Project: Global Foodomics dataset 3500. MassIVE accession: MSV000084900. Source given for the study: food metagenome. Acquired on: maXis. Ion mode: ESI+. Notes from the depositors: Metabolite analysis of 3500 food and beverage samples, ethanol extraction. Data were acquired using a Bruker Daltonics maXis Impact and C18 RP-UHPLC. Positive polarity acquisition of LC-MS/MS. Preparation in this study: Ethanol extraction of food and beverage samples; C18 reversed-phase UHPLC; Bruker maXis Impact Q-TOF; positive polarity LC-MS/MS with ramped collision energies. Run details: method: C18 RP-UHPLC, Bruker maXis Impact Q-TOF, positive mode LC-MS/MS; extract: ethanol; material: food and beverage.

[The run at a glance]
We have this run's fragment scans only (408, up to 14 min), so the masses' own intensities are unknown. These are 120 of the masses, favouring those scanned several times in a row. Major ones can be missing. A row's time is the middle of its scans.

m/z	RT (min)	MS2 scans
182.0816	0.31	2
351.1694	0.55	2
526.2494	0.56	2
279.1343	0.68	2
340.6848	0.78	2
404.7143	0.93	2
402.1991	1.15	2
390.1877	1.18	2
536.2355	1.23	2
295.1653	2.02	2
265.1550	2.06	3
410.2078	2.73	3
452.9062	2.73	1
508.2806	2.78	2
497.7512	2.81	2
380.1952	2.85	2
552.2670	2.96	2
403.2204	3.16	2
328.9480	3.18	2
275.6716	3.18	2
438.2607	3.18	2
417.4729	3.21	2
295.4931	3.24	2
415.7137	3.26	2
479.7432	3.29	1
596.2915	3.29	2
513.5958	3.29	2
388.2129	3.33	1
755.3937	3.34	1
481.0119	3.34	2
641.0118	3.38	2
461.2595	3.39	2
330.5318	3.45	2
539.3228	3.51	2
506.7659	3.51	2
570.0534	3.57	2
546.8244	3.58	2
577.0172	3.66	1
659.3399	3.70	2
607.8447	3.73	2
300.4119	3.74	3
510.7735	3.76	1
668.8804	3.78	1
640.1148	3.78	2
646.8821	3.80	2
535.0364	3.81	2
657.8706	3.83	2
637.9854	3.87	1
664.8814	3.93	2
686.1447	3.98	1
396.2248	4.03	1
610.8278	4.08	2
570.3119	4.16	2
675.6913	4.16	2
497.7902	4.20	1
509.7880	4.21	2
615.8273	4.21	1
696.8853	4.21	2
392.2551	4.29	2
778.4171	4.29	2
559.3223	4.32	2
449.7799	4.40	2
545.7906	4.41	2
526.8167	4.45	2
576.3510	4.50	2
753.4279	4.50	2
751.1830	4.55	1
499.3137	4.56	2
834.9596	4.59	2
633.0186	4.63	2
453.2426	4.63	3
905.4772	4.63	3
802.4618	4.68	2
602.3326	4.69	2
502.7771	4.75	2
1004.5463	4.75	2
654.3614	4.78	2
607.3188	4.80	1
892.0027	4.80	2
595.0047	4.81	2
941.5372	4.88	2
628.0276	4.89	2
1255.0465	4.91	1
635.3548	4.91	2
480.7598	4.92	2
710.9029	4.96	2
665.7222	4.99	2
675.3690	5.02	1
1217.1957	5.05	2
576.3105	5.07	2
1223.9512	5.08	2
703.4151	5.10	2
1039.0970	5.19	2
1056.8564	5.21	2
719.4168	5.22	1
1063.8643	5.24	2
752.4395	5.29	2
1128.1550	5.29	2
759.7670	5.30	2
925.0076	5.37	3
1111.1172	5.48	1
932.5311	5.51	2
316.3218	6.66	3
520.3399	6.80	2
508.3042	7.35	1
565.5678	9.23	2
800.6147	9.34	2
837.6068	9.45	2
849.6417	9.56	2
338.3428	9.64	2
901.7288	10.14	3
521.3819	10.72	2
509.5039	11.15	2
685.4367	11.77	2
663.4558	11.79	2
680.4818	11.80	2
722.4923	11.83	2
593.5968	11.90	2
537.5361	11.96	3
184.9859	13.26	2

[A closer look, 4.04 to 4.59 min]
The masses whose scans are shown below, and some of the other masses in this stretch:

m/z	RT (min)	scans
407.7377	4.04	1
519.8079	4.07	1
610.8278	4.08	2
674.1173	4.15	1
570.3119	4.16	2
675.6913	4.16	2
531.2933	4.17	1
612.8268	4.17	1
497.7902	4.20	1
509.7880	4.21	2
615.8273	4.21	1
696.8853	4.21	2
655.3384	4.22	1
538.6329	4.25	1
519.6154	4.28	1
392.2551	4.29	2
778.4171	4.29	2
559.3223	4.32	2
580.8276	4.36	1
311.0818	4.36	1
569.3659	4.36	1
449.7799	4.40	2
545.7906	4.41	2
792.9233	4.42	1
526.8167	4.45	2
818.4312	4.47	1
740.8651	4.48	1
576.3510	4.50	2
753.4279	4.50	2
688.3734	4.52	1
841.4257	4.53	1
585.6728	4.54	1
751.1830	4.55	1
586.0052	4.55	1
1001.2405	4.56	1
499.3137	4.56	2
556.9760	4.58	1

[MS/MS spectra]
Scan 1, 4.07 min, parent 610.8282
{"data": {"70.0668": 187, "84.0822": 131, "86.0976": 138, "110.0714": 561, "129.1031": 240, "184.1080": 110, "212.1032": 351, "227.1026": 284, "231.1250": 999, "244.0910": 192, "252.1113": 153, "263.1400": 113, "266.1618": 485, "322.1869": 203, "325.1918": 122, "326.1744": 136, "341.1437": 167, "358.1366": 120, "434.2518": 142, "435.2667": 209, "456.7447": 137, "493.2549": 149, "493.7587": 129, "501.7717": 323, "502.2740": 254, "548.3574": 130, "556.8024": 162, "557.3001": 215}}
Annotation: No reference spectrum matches. Formula: undetermined. By mass alone: 129.1031 C6H13N2O+, 110.0714 C5H8N3+.

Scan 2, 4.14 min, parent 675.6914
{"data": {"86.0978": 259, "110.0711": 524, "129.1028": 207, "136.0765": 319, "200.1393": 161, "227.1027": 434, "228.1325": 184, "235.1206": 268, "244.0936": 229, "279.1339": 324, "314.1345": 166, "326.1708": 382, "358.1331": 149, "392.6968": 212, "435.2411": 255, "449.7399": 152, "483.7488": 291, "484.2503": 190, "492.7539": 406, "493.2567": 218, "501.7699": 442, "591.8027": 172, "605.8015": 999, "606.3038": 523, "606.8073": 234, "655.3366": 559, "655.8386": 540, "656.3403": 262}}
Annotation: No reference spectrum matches. Formula: undetermined. By mass alone: 136.0765 C8H10NO+, 129.1028 C6H13N2O+, 110.0711 C5H8N3+.

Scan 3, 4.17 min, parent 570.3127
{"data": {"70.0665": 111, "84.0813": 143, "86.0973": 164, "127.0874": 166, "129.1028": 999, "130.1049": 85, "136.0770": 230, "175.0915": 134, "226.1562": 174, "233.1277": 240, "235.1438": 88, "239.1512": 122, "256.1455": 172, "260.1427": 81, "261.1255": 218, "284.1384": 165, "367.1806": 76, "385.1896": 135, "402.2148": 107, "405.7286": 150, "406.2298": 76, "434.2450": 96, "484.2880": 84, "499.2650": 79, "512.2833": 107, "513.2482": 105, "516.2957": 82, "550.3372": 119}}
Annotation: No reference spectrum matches. Formula: undetermined. By mass alone: 129.1028 C6H13N2O+, 127.0874 C6H11N2O+, 86.0973 C5H12N+, 84.0813 C5H10N+.

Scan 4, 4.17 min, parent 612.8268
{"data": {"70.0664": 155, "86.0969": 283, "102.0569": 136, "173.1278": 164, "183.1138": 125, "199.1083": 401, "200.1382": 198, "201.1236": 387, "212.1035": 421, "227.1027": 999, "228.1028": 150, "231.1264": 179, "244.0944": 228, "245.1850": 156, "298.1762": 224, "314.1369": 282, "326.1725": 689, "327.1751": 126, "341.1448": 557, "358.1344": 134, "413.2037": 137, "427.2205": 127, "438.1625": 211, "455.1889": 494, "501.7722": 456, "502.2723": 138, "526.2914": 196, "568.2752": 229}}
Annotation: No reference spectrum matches. Formula: undetermined. By mass alone: 86.0969 C5H12N+.

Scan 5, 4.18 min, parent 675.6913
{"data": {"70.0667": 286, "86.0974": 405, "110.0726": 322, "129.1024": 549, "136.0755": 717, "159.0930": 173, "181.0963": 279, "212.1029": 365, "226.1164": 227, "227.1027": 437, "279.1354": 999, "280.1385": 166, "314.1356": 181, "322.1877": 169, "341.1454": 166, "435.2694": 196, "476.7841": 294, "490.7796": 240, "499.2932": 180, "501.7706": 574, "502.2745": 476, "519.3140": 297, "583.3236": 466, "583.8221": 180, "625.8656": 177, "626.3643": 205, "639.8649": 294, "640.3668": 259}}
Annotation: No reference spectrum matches. Formula: undetermined. By mass alone: 86.0974 C5H12N+.

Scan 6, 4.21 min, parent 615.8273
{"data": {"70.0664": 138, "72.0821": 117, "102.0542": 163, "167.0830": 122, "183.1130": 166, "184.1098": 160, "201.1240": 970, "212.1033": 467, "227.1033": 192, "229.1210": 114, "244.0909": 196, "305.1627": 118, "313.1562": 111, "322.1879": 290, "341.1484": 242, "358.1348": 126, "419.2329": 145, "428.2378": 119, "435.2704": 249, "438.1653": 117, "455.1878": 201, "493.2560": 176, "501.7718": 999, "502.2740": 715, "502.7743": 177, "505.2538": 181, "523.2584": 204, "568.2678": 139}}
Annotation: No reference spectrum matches. Formula: undetermined.

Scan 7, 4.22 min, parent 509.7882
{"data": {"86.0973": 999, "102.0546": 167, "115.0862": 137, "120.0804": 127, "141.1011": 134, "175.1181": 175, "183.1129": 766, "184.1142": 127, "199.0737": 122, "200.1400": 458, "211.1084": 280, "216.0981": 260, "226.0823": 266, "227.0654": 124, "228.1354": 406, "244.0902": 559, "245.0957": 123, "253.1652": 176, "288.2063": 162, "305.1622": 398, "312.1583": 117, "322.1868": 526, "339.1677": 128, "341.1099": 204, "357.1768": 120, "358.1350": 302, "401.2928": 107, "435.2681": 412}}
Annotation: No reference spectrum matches. Formula: undetermined. By mass alone: 120.0804 C8H10N+, 115.0862 C5H11N2O+, 102.0546 C4H8NO2+, 86.0973 C5H12N+.

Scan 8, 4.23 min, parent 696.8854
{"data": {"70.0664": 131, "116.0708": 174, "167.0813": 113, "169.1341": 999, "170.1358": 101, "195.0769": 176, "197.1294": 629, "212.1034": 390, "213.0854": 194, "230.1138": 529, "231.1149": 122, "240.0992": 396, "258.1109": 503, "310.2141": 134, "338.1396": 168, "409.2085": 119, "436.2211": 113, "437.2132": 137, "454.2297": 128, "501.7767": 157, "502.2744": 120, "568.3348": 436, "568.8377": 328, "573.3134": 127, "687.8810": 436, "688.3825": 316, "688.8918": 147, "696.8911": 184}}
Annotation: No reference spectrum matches. Formula: undetermined. By mass alone: 169.1341 C9H17N2O+, 116.0708 C5H10NO2+.

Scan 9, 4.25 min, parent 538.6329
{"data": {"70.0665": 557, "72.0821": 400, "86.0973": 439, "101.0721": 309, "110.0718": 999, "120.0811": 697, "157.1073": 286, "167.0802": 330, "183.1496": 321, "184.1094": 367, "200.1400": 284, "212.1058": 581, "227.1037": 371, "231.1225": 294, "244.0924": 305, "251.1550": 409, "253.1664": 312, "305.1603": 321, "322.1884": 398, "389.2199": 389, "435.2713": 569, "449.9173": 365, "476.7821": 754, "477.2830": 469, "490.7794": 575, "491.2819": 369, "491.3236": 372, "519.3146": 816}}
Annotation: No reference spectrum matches. Formula: undetermined. By mass alone: 120.0811 C8H10N+, 86.0973 C5H12N+.

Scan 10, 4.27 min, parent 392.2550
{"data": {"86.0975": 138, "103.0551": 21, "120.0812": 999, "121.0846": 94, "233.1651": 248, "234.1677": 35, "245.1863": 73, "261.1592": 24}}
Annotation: [M+H]+ of C21H33N3O4; a weak lead is Phe-Leu-Leu, CC(C)CC(NC(=O)C(CC(C)C)NC(=O)C(N)Cc1ccccc1)C(=O)O or something close to it. Estimated probability 0.53. Likely class: Polypeptides.
Assigned peaks: 86.0975 C5H12N+; 120.0812 C8H10N+; 233.1651 C14H21N2O+; 245.1863 C12H25N2O3+
Ranked candidates for C21H33N3O4 [M+H]+: Phe-Leu-Leu, CC(C)CC(NC(=O)C(CC(C)C)NC(=O)C(N)Cc1ccccc1)C(=O)O: 34%; Phe-Leu-Ile, CCC(C)C(NC(=O)C(CC(C)C)NC(=O)C(N)Cc1ccccc1)C(=O)O: 14%; Phe-Ile-Leu, CCC(C)C(NC(=O)C(N)Cc1ccccc1)C(=O)NC(CC(C)C)C(=O)O: 8%; Phe-Ile-Ile, CCC(C)C(NC(=O)C(NC(=O)C(N)Cc1ccccc1)C(C)CC)C(=O)O: 5%; not listed: 39%

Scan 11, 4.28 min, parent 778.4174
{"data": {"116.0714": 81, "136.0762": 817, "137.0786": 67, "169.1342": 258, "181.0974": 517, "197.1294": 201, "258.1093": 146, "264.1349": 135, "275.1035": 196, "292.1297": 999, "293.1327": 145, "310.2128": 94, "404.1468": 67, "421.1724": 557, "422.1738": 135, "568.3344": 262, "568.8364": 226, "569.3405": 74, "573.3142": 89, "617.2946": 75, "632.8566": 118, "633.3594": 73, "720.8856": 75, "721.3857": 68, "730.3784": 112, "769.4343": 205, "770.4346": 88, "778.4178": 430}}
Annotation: Best ion formula, uncertain: C40H56N7O9+. A better scan would help confirm this. Estimated probability 0.71.
Assigned peaks: 116.0714 C5H10NO2+; 136.0762 C8H10NO+; 169.1342 C9H17N2O+; 181.0974 C9H13N2O2+; 197.1294 C10H17N2O2+; 264.1349 C13H18N3O3+; 292.1297 C14H18N3O4+; 310.2128 C16H28N3O3+; 617.2946 C29H41N6O9+; 721.3857 C39H53N4O9+ (CH3N3 lost); 778.4178 precursor
Ranked candidates for C40H55N7O9 [M+H]+: CCC(C)C(N)C(=O)NC(C(=O)NC(Cc1ccc(O)cc1)C(=O)N1CCCC1C(=O)NC(Cc1c[nH]c2ccccc12)C(=O)NC(C(=O)O)C(C)O)C(C)C: 15%; not listed: 85%

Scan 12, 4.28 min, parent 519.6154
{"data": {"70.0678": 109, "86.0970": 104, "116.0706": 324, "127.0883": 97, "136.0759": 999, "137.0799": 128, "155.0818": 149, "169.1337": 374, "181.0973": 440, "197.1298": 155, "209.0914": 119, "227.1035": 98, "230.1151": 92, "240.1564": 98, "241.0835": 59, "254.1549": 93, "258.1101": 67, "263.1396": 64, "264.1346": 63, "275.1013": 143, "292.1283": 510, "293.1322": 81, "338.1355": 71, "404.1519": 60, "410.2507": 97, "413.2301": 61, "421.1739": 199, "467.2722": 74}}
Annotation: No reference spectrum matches. Formula: undetermined. By mass alone: 155.0818 C7H11N2O2+, 136.0759 C8H10NO+, 116.0706 C5H10NO2+, 86.0970 C5H12N+.

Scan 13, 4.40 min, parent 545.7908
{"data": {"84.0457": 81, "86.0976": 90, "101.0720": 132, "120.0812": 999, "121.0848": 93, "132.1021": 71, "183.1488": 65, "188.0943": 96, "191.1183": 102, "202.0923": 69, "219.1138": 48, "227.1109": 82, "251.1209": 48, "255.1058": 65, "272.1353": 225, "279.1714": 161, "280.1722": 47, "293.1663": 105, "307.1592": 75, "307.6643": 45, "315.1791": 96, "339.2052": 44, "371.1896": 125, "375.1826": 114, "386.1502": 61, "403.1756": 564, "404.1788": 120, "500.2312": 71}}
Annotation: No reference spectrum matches. Formula: undetermined. By mass alone: 120.0812 C8H10N+, 101.0720 C4H9N2O+.

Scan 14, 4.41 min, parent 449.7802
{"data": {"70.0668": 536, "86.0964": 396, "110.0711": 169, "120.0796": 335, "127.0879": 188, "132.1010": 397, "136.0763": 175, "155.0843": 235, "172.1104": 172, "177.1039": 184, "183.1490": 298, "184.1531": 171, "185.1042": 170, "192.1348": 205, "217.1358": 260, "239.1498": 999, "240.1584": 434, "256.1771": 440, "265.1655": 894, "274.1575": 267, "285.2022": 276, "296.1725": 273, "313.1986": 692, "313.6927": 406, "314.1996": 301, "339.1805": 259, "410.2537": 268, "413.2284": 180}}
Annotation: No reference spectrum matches. Formula: undetermined. By mass alone: 136.0763 C8H10NO+, 110.0711 C5H8N3+, 86.0964 C5H12N+.

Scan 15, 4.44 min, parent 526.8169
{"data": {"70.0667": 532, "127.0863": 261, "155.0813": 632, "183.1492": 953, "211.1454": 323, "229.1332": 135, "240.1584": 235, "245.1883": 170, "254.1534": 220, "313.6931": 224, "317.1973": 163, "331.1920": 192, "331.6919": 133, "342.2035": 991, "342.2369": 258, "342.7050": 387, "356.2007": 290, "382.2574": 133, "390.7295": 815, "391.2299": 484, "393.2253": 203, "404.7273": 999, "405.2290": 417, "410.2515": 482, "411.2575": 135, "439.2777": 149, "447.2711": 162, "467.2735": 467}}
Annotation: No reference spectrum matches. Formula: undetermined.

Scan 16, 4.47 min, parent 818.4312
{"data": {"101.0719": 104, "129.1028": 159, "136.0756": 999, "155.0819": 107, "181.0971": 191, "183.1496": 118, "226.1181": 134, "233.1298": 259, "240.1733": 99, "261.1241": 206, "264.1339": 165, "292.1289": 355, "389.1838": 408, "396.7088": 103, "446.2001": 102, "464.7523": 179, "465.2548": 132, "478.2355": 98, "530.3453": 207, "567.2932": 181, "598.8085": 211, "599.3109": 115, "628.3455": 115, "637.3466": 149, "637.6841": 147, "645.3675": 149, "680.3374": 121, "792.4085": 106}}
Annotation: Best ion formula, uncertain: C39H60N7O12+. Another ion of the same compound would help confirm this. Estimated probability 0.62.
Assigned peaks: 101.0719 C4H9N2O+; 129.1028 C6H13N2O+; 136.0756 C8H10NO+; 155.0819 C7H11N2O2+; 181.0971 C9H13N2O2+; 183.1496 C10H19N2O+; 233.1298 C13H17N2O2+; 261.1241 C14H17N2O3+; 292.1289 C14H18N3O4+; 389.1838 C19H25N4O5+; 637.3466 C31H49N4O10+; 680.3374 C33H50N3O12+

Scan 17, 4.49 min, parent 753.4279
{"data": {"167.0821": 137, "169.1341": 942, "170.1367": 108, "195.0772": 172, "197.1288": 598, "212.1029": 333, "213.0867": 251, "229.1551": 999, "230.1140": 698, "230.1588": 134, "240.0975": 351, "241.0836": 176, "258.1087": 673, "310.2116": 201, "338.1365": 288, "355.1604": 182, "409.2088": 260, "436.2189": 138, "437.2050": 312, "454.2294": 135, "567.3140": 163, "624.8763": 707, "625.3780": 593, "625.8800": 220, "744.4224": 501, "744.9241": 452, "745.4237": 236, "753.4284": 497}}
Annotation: Best ion formula, uncertain: C36H65O16+. Another ion of the same compound would help confirm this. Some main peaks are unassigned, so the spectrum may be mixed.

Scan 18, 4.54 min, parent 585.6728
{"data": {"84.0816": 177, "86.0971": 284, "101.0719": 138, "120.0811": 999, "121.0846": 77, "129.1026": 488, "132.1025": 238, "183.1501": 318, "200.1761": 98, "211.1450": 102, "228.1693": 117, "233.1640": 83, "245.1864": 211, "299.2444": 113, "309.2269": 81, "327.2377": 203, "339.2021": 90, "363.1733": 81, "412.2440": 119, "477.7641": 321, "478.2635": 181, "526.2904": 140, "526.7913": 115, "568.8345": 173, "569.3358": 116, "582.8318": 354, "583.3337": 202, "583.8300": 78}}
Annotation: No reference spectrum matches. Formula: undetermined. By mass alone: 132.1025 C6H14NO2+, 129.1026 C6H13N2O+, 120.0811 C8H10N+, 101.0719 C4H9N2O+, 86.0971 C5H12N+, 84.0816 C5H10N+.

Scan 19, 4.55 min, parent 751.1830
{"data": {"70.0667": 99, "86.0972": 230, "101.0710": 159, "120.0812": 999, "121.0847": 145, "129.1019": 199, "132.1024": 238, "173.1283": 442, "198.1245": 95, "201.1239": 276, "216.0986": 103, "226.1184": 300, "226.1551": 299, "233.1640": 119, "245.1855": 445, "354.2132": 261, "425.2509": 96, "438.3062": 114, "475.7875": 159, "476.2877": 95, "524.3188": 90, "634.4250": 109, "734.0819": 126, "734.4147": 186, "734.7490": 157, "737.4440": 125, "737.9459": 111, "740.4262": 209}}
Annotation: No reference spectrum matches. Formula: undetermined. By mass alone: 132.1024 C6H14NO2+, 120.0812 C8H10N+, 101.0710 C4H9N2O+, 86.0972 C5H12N+.

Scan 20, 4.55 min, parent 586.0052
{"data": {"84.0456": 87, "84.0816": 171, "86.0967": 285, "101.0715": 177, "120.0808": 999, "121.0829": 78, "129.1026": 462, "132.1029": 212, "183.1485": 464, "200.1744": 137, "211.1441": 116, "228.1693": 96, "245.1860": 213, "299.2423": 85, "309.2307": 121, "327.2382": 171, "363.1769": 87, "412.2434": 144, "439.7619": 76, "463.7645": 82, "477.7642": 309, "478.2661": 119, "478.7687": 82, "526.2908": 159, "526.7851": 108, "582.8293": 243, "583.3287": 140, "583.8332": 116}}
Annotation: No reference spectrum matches. Formula: undetermined. By mass alone: 132.1029 C6H14NO2+, 129.1026 C6H13N2O+, 120.0808 C8H10N+, 101.0715 C4H9N2O+, 86.0967 C5H12N+, 84.0816 C5H10N+.

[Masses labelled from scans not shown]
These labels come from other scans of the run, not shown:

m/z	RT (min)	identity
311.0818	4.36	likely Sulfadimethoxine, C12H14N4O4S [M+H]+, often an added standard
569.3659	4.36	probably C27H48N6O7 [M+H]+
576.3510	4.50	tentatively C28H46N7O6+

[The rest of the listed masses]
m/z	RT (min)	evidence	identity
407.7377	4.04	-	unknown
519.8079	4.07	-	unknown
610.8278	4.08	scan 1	unknown
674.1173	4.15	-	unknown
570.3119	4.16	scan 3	unknown
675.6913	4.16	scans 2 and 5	unknown
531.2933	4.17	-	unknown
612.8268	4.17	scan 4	unknown
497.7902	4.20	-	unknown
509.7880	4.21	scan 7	unknown
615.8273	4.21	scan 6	unknown
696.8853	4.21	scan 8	unknown
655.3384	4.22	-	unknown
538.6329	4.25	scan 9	unknown
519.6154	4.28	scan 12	unknown
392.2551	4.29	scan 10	tentatively Phe-Leu-Leu or an isomer, C21H33N3O4 [M+H]+
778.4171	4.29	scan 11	tentatively C40H56N7O9+
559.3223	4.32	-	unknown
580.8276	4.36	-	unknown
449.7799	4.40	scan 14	unknown
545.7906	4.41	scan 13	unknown
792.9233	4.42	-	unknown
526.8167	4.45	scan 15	unknown
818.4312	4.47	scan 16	tentatively C39H60N7O12+
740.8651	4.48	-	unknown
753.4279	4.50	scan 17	tentatively C36H65O16+ (the spectrum may be mixed)
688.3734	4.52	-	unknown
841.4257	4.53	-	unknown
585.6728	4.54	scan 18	unknown
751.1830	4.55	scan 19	unknown
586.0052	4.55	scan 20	unknown
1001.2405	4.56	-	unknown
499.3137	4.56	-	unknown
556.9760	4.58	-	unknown